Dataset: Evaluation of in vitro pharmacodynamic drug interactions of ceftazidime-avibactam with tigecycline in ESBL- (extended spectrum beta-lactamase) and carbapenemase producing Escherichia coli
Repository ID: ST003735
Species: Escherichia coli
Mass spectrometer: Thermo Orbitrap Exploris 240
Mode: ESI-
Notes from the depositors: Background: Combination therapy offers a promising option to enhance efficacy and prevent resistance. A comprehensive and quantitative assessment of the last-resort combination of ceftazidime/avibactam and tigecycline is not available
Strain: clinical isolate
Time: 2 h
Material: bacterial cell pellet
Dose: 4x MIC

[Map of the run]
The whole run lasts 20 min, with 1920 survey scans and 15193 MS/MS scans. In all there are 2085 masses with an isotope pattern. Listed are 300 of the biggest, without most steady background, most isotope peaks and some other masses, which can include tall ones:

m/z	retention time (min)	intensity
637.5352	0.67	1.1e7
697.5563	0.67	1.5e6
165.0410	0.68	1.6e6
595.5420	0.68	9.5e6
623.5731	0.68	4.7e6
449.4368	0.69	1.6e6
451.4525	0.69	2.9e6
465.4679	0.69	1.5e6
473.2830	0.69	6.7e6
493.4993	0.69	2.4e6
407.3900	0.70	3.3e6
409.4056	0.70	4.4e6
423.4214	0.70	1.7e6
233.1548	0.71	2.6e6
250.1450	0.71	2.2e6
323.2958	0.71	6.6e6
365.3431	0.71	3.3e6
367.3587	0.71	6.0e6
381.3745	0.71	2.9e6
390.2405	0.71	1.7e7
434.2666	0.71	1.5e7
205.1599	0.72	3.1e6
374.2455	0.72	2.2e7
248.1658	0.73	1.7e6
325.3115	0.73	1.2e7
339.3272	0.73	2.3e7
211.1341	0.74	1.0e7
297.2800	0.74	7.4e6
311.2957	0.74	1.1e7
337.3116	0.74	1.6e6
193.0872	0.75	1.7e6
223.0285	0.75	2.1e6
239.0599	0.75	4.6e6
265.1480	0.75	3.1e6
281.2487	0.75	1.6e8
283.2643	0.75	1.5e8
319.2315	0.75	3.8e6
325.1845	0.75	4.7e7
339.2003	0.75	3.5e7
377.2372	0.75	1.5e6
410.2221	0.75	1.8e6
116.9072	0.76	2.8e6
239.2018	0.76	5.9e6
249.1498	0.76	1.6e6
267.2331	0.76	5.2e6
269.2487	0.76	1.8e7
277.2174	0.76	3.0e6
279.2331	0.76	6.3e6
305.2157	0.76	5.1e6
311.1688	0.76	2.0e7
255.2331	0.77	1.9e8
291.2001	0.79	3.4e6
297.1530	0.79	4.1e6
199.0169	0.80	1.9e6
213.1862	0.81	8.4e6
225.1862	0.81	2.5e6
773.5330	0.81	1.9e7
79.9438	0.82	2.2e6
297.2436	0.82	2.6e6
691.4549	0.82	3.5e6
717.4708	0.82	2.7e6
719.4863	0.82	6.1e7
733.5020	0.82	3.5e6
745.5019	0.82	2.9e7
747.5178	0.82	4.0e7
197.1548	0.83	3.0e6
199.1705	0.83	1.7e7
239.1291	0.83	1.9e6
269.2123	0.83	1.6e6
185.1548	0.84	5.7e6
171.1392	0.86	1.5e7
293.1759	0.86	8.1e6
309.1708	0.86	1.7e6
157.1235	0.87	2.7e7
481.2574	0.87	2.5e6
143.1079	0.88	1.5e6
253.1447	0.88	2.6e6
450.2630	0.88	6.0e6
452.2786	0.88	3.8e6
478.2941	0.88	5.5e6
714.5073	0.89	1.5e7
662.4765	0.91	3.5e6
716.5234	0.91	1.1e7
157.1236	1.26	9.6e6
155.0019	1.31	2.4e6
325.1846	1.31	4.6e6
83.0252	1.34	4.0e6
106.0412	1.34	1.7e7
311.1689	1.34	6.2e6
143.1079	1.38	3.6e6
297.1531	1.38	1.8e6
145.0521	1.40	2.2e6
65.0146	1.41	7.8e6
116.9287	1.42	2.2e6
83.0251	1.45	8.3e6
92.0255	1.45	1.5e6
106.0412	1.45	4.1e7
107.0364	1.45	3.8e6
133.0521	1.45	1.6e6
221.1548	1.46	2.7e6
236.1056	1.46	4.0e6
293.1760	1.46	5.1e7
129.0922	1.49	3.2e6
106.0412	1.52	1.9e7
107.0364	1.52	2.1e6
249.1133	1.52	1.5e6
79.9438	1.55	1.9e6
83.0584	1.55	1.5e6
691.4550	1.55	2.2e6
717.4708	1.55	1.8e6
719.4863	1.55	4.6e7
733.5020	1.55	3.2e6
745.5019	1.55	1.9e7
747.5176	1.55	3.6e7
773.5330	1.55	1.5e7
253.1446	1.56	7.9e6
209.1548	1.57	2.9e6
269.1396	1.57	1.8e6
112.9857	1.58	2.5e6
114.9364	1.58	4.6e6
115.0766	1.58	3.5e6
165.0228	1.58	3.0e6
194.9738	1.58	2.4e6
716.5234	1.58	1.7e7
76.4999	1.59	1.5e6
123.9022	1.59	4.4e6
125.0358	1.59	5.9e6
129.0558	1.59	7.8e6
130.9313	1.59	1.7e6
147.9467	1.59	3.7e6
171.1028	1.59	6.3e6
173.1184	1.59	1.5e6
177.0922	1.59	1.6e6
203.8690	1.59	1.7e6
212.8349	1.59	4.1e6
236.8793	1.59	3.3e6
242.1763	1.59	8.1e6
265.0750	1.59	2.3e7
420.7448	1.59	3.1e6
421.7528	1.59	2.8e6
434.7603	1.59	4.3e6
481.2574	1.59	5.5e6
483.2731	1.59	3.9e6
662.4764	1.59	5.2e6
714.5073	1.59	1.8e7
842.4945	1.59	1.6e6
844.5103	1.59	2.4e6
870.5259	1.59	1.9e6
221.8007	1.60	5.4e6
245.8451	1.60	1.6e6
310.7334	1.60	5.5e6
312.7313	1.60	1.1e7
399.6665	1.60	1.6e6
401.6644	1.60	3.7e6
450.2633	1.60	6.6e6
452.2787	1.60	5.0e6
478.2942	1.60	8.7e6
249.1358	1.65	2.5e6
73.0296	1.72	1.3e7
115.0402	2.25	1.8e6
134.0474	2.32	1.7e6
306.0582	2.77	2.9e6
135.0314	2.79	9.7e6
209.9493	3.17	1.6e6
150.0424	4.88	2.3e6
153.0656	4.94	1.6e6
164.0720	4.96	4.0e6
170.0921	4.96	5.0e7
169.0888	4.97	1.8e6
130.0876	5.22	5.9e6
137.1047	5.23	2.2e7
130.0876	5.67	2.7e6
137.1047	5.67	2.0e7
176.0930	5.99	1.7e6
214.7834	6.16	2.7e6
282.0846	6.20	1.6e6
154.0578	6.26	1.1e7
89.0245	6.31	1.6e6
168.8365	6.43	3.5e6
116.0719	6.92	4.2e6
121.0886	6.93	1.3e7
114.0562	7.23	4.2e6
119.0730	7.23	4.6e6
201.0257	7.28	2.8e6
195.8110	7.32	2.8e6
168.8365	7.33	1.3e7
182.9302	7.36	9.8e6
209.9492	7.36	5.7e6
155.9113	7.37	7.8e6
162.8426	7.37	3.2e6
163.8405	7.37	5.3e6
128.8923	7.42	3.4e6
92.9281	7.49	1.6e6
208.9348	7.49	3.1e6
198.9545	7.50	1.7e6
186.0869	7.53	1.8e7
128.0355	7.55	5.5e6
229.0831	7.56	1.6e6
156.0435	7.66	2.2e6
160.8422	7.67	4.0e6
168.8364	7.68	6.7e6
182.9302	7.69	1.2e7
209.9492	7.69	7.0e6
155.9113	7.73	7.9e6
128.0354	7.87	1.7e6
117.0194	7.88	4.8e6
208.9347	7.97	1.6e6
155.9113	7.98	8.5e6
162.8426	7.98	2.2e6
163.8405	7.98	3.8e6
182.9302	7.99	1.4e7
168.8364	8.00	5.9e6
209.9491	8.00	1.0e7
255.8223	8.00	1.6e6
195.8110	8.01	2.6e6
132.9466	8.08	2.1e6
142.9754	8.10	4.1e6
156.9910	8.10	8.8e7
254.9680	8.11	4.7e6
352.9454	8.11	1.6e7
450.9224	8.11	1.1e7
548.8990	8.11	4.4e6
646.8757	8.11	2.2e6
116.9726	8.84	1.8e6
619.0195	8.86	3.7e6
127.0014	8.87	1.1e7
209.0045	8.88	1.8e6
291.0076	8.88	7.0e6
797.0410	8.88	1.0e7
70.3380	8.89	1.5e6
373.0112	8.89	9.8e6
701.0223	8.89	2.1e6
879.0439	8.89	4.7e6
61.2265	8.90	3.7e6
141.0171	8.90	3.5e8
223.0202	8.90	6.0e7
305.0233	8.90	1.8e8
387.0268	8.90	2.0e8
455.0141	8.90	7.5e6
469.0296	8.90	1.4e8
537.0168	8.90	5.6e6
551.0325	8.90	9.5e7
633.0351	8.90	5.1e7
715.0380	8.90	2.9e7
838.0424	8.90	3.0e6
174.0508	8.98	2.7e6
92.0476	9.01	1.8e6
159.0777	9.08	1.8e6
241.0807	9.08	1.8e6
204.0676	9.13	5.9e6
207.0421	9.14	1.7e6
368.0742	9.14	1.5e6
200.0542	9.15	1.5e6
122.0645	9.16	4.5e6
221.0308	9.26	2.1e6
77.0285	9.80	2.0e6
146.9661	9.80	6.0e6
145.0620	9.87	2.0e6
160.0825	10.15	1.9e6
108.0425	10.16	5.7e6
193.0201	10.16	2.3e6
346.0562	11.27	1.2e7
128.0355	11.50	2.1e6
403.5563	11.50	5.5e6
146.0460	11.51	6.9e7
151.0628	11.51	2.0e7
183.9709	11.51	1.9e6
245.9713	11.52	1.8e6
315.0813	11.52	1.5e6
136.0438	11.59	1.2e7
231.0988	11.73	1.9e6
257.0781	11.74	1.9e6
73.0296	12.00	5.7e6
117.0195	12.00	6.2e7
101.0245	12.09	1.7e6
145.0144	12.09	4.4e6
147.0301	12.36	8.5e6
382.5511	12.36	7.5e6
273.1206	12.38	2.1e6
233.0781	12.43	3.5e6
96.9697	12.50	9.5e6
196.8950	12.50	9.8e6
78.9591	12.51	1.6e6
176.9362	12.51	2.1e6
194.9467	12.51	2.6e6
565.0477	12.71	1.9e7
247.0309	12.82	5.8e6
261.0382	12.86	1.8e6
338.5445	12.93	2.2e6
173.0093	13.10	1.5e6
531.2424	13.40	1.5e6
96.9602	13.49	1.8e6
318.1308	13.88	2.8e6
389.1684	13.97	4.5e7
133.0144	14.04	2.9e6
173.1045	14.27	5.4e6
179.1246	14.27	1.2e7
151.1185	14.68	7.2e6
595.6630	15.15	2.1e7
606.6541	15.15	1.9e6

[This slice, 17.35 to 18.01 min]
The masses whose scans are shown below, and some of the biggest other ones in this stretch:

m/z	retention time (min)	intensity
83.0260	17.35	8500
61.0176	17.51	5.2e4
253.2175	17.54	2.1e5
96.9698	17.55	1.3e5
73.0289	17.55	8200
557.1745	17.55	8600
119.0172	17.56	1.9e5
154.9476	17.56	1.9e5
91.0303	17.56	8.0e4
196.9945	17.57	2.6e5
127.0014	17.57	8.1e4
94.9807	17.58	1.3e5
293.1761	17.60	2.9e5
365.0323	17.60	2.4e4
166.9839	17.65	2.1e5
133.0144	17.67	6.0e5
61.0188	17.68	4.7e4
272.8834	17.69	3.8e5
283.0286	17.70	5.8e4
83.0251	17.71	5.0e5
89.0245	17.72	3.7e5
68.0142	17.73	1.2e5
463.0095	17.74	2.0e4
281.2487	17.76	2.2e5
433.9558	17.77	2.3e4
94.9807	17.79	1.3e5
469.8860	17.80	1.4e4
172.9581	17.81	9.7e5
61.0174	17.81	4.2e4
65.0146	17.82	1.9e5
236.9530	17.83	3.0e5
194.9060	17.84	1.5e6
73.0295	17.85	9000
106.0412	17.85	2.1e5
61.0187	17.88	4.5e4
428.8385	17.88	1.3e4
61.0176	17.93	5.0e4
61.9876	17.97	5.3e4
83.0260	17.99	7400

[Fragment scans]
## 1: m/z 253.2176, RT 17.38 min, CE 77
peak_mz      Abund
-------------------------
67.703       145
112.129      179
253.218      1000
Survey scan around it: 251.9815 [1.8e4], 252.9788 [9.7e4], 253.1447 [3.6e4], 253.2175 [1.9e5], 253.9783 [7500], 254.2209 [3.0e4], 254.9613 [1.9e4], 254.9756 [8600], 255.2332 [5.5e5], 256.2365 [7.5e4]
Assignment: Ion formula C16H29O2-; adduct and structure open. This scan alone may not settle the call.

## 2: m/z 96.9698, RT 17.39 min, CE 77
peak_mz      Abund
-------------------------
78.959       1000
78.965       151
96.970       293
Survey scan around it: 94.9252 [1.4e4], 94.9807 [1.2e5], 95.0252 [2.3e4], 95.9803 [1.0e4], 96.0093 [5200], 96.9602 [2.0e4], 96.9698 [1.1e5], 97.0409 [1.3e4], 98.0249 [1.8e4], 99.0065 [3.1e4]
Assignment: Ion formula probably CH2ClO3-. This scan alone may not settle the call. Estimated probability 0.82.
Annotated peaks:
78.959 CClO2- loss of H2O
96.970 precursor
Candidates for CH3ClO3 [M-H]-, with the chance of each:
chloromethanetriol, OC(O)(O)Cl, p=26%
not listed, p=74%

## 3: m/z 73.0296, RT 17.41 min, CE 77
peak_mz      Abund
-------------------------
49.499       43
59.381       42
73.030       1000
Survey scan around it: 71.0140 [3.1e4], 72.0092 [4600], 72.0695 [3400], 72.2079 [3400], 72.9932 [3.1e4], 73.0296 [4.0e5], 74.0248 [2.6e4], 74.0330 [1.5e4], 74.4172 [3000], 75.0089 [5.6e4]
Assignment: Ion formula probably C3H5O2-. This scan alone may not settle the call.

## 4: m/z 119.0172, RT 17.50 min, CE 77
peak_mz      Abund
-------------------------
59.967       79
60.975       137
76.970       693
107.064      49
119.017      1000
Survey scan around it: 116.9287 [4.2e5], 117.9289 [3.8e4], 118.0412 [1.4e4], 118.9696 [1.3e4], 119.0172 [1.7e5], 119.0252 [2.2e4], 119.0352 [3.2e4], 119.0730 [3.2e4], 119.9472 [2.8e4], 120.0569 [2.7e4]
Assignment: Ion formula probably C4H7O2S-. Estimated probability 0.51. Likely class: Sulfonyls.
Annotated peaks:
60.975 CHOS- loss of C3H6O
76.970 CHO2S- loss of C3H6
119.017 precursor

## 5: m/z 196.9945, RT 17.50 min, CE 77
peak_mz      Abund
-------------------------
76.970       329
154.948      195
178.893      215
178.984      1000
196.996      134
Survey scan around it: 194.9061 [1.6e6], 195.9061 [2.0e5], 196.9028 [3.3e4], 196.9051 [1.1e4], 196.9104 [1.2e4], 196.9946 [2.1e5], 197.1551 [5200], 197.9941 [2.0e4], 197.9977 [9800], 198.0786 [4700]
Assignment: Likely inorganic or metal-containing ion. Estimated probability 0.80.

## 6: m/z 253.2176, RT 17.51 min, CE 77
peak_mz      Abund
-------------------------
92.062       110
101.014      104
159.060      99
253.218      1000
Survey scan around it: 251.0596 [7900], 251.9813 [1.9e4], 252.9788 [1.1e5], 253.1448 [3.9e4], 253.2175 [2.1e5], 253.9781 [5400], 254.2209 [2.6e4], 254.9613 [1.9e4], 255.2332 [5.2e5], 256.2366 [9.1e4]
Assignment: Ion formula C16H29O2-; adduct and structure open.

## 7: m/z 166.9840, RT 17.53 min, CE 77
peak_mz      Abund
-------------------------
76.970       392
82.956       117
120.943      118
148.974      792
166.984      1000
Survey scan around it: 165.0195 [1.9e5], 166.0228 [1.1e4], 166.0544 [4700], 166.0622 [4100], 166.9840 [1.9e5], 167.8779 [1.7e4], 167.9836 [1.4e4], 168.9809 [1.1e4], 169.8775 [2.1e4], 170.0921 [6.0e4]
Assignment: Likely inorganic or metal-containing ion. Estimated probability 0.80.

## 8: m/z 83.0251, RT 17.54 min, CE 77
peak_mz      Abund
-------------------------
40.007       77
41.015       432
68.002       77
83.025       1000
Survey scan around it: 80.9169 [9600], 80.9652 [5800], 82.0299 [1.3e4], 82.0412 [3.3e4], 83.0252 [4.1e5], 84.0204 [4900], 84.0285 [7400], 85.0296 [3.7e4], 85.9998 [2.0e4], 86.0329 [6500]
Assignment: Likely formula C3H4N2O ([M-H]-, ion C3H3N2O-). Estimated probability 0.99.
Annotated peaks:
68.002 C2N2O-•
83.025 precursor
Candidates for C3H4N2O [M-H]-, with the chance of each:
N-cyanoacetamide, CC(=O)NC#N, p=43%
not listed, p=57%

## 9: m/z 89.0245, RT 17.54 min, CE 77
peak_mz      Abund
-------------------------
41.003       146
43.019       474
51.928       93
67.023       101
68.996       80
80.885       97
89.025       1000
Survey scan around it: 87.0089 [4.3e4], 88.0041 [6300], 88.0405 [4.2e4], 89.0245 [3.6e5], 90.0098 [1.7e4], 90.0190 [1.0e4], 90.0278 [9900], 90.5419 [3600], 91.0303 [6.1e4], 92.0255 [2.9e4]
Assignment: Ion formula C3H5O3-; adduct and structure open. Estimated probability 1.00. Likely class: Hydroxy acids and derivatives.
Annotated peaks:
41.003 C2HO- loss of CH4O2
43.019 C2H3O- loss of CH2O2
89.025 precursor

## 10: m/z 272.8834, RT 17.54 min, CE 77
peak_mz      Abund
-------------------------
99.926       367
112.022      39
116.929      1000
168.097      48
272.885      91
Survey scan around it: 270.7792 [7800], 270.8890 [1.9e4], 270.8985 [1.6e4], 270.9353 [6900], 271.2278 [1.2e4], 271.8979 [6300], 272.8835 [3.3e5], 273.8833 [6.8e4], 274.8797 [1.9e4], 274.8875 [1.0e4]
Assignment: Likely inorganic or metal-containing ion. Estimated probability 0.80.

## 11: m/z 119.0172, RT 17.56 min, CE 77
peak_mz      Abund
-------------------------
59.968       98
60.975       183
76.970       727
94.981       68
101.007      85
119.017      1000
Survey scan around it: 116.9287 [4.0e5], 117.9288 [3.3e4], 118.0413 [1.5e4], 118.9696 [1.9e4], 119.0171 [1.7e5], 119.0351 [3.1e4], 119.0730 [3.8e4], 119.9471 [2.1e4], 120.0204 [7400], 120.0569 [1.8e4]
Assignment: Ion formula probably C4H7O2S-. Estimated probability 0.51. Likely class: Sulfonyls.
Annotated peaks:
60.975 CHOS- loss of C3H6O
76.970 CHO2S- loss of C3H6
101.007 C4H5OS- loss of H2O
119.017 precursor

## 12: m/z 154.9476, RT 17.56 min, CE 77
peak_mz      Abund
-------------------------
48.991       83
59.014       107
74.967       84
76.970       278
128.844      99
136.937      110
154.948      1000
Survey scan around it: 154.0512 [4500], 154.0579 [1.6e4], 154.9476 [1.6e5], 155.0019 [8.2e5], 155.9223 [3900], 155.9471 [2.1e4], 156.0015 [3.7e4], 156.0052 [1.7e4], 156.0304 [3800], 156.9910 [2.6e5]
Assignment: Ion formula C2H3O4S2-; adduct and structure open. This scan alone may not settle the call. Estimated probability 0.92. The spectrum may be mixed.
Annotated peaks:
59.014 C2H3O2- loss of O2S2
76.970 CHO2S- loss of CH2O2S
136.937 C2HO3S2- loss of H2O
154.948 precursor

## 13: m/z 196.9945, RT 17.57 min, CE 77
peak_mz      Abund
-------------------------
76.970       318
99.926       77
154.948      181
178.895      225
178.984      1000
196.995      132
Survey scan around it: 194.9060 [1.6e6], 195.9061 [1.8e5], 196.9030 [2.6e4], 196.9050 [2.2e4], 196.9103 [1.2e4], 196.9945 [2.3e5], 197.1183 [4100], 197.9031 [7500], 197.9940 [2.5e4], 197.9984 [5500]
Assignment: Likely inorganic or metal-containing ion. Estimated probability 0.80.

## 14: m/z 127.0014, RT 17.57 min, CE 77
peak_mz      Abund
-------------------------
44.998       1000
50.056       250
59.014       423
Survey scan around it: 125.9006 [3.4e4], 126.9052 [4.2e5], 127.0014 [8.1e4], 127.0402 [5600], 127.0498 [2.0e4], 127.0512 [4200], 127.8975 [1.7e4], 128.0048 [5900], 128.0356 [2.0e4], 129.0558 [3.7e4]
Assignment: Reads as salt cluster ion (C3H4O4Na-). This scan alone may not settle the call. Estimated probability 0.95. The spectrum may be mixed.

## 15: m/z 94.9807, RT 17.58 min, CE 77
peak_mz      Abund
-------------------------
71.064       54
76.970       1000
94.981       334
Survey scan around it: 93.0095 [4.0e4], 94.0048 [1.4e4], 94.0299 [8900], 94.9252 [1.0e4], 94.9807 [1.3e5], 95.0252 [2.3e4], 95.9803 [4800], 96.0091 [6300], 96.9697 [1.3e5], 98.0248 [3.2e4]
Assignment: Ion formula CH3O3S-; adduct and structure open. This scan alone may not settle the call. Estimated probability 0.93.
Annotated peaks:
76.970 CHO2S- loss of H2O
94.981 precursor
Candidates for CH4O3S [M-H]-, with the chance of each:
Methanesulfonic acid, CS(=O)(=O)O, p=26%
C=S(=O)(O)O, p=3%
not listed, p=71%

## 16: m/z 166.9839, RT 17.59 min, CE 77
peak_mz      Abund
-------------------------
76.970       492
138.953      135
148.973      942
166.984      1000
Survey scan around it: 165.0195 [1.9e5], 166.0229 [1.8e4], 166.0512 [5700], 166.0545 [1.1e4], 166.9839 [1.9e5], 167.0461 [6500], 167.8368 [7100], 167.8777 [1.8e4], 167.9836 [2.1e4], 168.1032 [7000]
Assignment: Likely inorganic or metal-containing ion. Estimated probability 0.80.

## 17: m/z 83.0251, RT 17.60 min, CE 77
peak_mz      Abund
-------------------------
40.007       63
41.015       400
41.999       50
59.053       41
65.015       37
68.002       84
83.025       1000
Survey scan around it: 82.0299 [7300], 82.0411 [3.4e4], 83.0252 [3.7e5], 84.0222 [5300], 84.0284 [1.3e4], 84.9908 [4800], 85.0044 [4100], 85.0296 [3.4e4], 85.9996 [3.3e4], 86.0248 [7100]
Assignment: Likely formula C3H4N2O ([M-H]-, ion C3H3N2O-). Estimated probability 0.97.
Annotated peaks:
41.999 CNO- loss of C2H3N
65.015 C3HN2- loss of H2O
68.002 C2N2O-•
83.025 precursor
Candidates for C3H4N2O [M-H]-, with the chance of each:
N-cyanoacetamide, CC(=O)NC#N, p=31%
not listed, p=69%

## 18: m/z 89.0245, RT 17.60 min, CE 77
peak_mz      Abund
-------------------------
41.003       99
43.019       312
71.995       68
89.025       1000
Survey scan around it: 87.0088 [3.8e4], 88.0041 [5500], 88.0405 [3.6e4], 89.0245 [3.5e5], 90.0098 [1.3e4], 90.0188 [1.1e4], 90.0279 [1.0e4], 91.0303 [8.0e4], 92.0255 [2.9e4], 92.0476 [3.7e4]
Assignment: Ion formula C3H5O3-; adduct and structure open. Estimated probability 1.00.
Annotated peaks:
41.003 C2HO- loss of CH4O2
43.019 C2H3O- loss of CH2O2
89.025 precursor

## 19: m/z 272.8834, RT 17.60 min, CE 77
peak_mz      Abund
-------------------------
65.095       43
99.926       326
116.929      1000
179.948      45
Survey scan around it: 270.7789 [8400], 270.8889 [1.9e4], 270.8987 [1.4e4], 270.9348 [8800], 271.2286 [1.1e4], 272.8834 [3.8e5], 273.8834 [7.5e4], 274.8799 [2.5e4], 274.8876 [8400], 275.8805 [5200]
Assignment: Likely inorganic or metal-containing ion. Estimated probability 0.65.

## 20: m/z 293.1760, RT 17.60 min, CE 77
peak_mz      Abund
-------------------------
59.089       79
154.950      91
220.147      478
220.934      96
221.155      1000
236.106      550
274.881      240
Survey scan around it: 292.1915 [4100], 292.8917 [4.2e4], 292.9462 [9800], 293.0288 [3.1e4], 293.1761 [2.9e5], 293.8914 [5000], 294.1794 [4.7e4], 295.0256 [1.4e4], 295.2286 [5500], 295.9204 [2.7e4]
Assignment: Formula candidates: C17H25O4-, score 0.86.

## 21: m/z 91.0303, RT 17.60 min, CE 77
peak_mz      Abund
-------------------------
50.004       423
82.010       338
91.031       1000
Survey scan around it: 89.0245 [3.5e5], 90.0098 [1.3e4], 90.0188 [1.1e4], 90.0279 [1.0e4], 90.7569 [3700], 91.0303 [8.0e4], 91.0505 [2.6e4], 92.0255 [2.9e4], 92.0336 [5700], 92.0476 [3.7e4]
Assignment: Likely formula C5H4N2 ([M-H]-, ion C5H3N2-). This scan alone may not settle the call. Estimated probability 0.91.
Annotated peaks:
50.004 C3N- loss of C2H3N
91.031 precursor
Candidates for C5H4N2 [M-H]-, with the chance of each:
Pyrrole-2-carbonitrile, N#Cc1ccc[nH]1, p=34%
1H-pyrrole-3-carbonitrile, N#Cc1cc[nH]c1, p=7%
pent-2-enedinitrile, N#CC=CCC#N, p=3%
not listed, p=56%

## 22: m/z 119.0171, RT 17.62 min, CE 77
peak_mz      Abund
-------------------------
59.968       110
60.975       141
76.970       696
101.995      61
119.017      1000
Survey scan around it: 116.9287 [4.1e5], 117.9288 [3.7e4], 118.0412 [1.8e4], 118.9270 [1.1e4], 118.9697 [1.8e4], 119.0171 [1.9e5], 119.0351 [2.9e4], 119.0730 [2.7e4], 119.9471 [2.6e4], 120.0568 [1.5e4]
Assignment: Ion formula probably C4H7O2S-. Estimated probability 0.51. Likely class: Sulfonyls.
Annotated peaks:
60.975 CHOS- loss of C3H6O
76.970 CHO2S- loss of C3H6
119.017 precursor

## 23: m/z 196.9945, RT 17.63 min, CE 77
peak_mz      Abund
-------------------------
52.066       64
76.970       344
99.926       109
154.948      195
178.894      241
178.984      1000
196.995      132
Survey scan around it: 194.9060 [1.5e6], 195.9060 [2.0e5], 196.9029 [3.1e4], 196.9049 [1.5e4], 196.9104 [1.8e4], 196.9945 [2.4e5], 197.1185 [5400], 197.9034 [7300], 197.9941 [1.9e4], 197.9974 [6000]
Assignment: Likely inorganic or metal-containing ion. Estimated probability 0.80.

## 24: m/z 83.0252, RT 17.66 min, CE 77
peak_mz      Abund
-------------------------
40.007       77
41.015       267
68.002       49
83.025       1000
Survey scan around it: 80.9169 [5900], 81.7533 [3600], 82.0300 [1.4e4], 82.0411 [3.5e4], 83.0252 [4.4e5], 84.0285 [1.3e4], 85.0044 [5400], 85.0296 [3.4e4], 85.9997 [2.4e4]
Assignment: Likely formula C3H4N2O ([M-H]-, ion C3H3N2O-). Estimated probability 0.99.
Annotated peaks:
68.002 C2N2O-•
83.025 precursor
Candidates for C3H4N2O [M-H]-, with the chance of each:
N-cyanoacetamide, CC(=O)NC#N, p=43%
not listed, p=57%

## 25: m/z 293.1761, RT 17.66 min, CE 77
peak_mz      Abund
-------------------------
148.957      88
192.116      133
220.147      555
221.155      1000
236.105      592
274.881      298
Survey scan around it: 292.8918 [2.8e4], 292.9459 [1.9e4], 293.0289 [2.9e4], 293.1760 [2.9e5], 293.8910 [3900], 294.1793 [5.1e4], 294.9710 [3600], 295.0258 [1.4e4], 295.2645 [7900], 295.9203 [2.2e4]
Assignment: Level 4: C17H25O4-.
Annotated peaks:
192.116 C12H16O2-•
220.147 C14H20O2-•
221.155 C14H21O2- loss of C3H4O2
236.105 C13H16O4-•

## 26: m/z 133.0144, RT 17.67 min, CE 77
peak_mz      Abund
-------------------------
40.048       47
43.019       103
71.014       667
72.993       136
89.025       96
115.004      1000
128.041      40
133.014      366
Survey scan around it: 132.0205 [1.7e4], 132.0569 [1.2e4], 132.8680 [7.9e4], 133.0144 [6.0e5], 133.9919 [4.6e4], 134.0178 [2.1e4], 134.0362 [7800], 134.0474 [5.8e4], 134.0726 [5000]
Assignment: C4H6O5, seen as [M-H]-. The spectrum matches Malic acid, O=C(O)CC(O)C(=O)O (MSI level 2). Regioisomers cannot be ruled out by MS2. Class: Organic acids and derivatives > Hydroxy acids and derivatives.
Annotated peaks:
43.019 C2H3O- loss of C2H2O4
71.014 C3H3O2- loss of CH2O3
72.993 C2HO3- loss of C2H4O2
89.025 C3H5O3- loss of CO2
115.004 C4H3O4- loss of H2O
133.014 precursor

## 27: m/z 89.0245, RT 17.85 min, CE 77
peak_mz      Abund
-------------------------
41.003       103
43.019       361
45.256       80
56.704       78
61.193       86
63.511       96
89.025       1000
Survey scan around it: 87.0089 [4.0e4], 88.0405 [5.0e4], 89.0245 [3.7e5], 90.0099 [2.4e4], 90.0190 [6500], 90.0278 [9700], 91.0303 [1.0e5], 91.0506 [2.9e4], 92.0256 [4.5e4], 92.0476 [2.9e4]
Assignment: Ion formula C3H5O3-; adduct and structure open. Estimated probability 1.00.
Annotated peaks:
41.003 C2HO- loss of CH4O2
43.019 C2H3O- loss of CH2O2
89.025 precursor

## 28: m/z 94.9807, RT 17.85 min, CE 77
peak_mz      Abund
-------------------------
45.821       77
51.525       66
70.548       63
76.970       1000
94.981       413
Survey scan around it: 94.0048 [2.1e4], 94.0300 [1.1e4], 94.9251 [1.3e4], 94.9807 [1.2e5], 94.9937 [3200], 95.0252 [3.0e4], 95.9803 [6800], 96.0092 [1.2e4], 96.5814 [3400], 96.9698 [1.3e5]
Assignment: Likely formula CH4O3S ([M-H]-, ion CH3O3S-). This scan alone may not settle the call. Estimated probability 0.78.
Annotated peaks:
76.970 CHO2S- loss of H2O
94.981 precursor
Candidates for CH4O3S [M-H]-, with the chance of each:
Methanesulfonic acid, CS(=O)(=O)O, p=29%
C=S(=O)(O)O, p=4%
hydroxymethanesulfinic acid, O=S(O)CO, p=3%
not listed, p=64%

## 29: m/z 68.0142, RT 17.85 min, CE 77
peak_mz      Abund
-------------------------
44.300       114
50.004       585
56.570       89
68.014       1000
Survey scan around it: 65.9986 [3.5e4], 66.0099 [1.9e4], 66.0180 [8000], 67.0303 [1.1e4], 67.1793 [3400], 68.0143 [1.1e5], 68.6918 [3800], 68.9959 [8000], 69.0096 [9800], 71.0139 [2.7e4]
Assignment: Likely formula C3H3NO ([M-H]-, ion C3H2NO-). This scan alone may not settle the call. Estimated probability 0.85.
Annotated peaks:
50.004 C3N- loss of H2O
68.014 precursor

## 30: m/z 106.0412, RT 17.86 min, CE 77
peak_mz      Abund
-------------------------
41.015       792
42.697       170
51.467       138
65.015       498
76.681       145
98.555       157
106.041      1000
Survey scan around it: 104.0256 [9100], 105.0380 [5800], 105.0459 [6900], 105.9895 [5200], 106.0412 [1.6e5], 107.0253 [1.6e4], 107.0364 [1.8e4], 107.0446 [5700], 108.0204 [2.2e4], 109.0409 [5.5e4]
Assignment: Likely formula C5H5N3 ([M-H]-, ion C5H4N3-). Estimated probability 0.89.
Annotated peaks:
65.015 C3HN2- loss of C2H3N
106.041 precursor
Candidates for C5H5N3 [M-H]-, with the chance of each:
5-ethynyl-1H-imidazol-2-amine, C#Cc1cnc(N)[nH]1, p=10%
CC(CC#N)=NC#N (in silico), p=4%
not listed, p=86%

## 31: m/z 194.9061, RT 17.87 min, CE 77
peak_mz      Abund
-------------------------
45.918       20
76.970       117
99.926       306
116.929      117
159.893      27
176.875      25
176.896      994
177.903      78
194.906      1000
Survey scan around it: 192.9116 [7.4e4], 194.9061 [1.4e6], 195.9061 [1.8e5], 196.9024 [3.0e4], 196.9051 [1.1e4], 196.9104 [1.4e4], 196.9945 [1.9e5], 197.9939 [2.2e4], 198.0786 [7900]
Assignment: Likely inorganic or metal-containing ion. Estimated probability 0.80.

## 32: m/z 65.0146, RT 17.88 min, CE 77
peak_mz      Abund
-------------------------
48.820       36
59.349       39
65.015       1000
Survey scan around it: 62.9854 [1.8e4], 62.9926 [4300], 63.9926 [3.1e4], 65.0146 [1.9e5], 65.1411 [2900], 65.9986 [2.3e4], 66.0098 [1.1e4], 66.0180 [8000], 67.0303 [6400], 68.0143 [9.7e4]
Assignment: Ion formula C3HN2-; adduct and structure open. This scan alone may not settle the call.

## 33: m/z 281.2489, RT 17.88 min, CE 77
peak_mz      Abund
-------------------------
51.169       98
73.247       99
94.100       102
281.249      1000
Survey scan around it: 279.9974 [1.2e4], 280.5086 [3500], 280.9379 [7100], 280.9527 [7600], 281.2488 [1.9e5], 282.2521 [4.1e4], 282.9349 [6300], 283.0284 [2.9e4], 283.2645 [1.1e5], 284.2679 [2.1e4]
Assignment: Ion formula C18H33O2-; adduct and structure open. This scan alone may not settle the call.

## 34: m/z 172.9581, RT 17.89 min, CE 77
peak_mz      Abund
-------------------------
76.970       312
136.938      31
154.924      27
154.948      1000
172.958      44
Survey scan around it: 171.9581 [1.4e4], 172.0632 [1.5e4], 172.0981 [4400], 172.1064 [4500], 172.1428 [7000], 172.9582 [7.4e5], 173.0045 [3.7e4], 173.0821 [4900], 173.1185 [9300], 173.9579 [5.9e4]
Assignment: Ion formula probably C2H5O5S2-. This scan alone may not settle the call. Estimated probability 0.70.
Annotated peaks:
76.970 CHO2S- loss of CH4O3S
154.948 C2H3O4S2- loss of H2O
172.958 precursor

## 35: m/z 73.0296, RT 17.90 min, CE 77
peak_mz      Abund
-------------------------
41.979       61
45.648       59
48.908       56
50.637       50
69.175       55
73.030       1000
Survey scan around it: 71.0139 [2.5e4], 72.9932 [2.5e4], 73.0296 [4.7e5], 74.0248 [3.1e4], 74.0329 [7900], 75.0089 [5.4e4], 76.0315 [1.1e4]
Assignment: Ion formula probably C3H5O2-. This scan alone may not settle the call.

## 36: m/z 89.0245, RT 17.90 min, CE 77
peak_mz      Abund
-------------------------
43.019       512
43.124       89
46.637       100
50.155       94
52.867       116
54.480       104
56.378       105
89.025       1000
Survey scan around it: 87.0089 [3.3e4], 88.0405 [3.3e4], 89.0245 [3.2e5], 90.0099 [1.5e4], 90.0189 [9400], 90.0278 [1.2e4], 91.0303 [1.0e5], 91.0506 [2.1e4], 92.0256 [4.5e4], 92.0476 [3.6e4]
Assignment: Ion formula C3H5O3-; adduct and structure open. This scan alone may not settle the call.

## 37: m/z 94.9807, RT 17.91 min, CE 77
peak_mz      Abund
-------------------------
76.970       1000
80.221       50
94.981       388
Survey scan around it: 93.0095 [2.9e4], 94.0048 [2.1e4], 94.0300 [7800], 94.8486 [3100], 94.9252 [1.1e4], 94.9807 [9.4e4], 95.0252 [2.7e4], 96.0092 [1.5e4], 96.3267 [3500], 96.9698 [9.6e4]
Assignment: Likely formula CH4O3S ([M-H]-, ion CH3O3S-). This scan alone may not settle the call. Estimated probability 0.78.
Annotated peaks:
76.970 CHO2S- loss of H2O
94.981 precursor
Candidates for CH4O3S [M-H]-, with the chance of each:
Methanesulfonic acid, CS(=O)(=O)O, p=29%
C=S(=O)(O)O, p=4%
hydroxymethanesulfinic acid, O=S(O)CO, p=3%
not listed, p=64%

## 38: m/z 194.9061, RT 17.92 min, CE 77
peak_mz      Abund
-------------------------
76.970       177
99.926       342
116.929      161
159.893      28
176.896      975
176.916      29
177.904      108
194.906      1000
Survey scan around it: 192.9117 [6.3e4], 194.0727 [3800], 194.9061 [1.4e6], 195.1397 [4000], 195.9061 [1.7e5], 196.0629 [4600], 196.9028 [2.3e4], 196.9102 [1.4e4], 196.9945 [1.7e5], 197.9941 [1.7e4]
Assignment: Likely inorganic or metal-containing ion. Estimated probability 0.80.

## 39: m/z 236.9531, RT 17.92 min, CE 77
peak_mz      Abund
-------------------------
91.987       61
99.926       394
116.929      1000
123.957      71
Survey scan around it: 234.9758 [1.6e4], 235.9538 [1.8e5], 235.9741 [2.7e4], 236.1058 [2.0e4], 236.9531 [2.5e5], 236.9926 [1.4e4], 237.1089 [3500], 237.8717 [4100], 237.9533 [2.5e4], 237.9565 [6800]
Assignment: Likely inorganic or metal-containing ion. Estimated probability 0.65.

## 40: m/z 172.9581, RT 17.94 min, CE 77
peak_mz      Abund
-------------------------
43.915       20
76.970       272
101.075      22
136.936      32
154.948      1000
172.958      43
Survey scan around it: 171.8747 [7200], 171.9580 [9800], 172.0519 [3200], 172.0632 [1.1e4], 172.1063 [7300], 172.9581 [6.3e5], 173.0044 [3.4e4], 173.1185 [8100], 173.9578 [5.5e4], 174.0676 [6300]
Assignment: Ion formula probably C2H5O5S2-. This scan alone may not settle the call. Estimated probability 0.70.
Annotated peaks:
76.970 CHO2S- loss of CH4O3S
154.948 C2H3O4S2- loss of H2O
172.958 precursor

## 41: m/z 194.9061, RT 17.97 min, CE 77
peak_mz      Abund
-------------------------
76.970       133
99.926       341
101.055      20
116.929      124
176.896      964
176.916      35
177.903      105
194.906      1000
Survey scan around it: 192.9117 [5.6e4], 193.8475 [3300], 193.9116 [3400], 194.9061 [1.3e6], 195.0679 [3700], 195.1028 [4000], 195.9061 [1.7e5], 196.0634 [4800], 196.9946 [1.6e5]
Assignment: Likely inorganic or metal-containing ion. Estimated probability 0.80.

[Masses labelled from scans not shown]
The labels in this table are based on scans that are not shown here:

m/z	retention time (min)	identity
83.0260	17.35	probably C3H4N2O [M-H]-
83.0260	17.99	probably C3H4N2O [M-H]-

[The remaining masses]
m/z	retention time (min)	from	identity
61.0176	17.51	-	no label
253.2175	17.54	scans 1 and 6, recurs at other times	probably C16H29O2- (perhaps background, or a peak's tail)
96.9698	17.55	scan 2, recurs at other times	tentatively CH2ClO3- (perhaps background, or a peak's tail)
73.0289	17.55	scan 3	tentatively C3H5O2-
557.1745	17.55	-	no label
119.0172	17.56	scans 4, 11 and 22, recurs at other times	tentatively C4H7O2S- (perhaps background, or a peak's tail)
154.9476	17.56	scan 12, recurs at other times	probably C2H3O4S2- (the spectrum may be mixed) (perhaps background, or a peak's tail)
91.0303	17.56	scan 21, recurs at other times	probably C5H4N2 [M-H]- (perhaps background, or a peak's tail)
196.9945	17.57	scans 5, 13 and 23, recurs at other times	probably an inorganic or metal-containing ion (perhaps background, or a peak's tail)
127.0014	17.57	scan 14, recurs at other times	probably a salt cluster ion (perhaps background, or a peak's tail)
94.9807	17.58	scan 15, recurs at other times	probably CH3O3S- (perhaps background, or a peak's tail)
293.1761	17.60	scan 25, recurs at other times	C17H25O4- (perhaps background, or a peak's tail)
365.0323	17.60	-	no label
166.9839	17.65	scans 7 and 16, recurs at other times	probably an inorganic or metal-containing ion (perhaps background, or a peak's tail)
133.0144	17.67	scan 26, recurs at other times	putatively Malic acid, C4H6O5 [M-H]- (perhaps background, or a peak's tail)
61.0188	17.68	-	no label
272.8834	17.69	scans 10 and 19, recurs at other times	probably an inorganic or metal-containing ion (perhaps background, or a peak's tail)
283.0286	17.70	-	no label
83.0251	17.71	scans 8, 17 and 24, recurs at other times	probably C3H4N2O [M-H]- (perhaps background, or a peak's tail)
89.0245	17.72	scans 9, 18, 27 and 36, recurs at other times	C3H5O3- (perhaps background, or a peak's tail)
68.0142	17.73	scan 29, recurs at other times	probably C3H3NO [M-H]- (perhaps background, or a peak's tail)
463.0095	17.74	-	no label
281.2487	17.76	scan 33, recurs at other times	probably C18H33O2- (perhaps background, or a peak's tail)
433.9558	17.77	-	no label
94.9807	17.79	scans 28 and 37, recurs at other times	probably CH4O3S [M-H]- (perhaps background, or a peak's tail)
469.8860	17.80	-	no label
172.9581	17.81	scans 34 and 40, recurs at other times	tentatively C2H5O5S2- (perhaps background, or a peak's tail)
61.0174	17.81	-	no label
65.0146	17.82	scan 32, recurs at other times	probably C3HN2- (perhaps background, or a peak's tail)
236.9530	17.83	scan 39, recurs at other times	probably an inorganic or metal-containing ion (perhaps background, or a peak's tail)
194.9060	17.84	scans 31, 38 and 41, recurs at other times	probably an inorganic or metal-containing ion (perhaps background, or a peak's tail)
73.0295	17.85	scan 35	tentatively C3H5O2-
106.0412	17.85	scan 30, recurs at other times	probably C5H5N3 [M-H]- (perhaps background, or a peak's tail)
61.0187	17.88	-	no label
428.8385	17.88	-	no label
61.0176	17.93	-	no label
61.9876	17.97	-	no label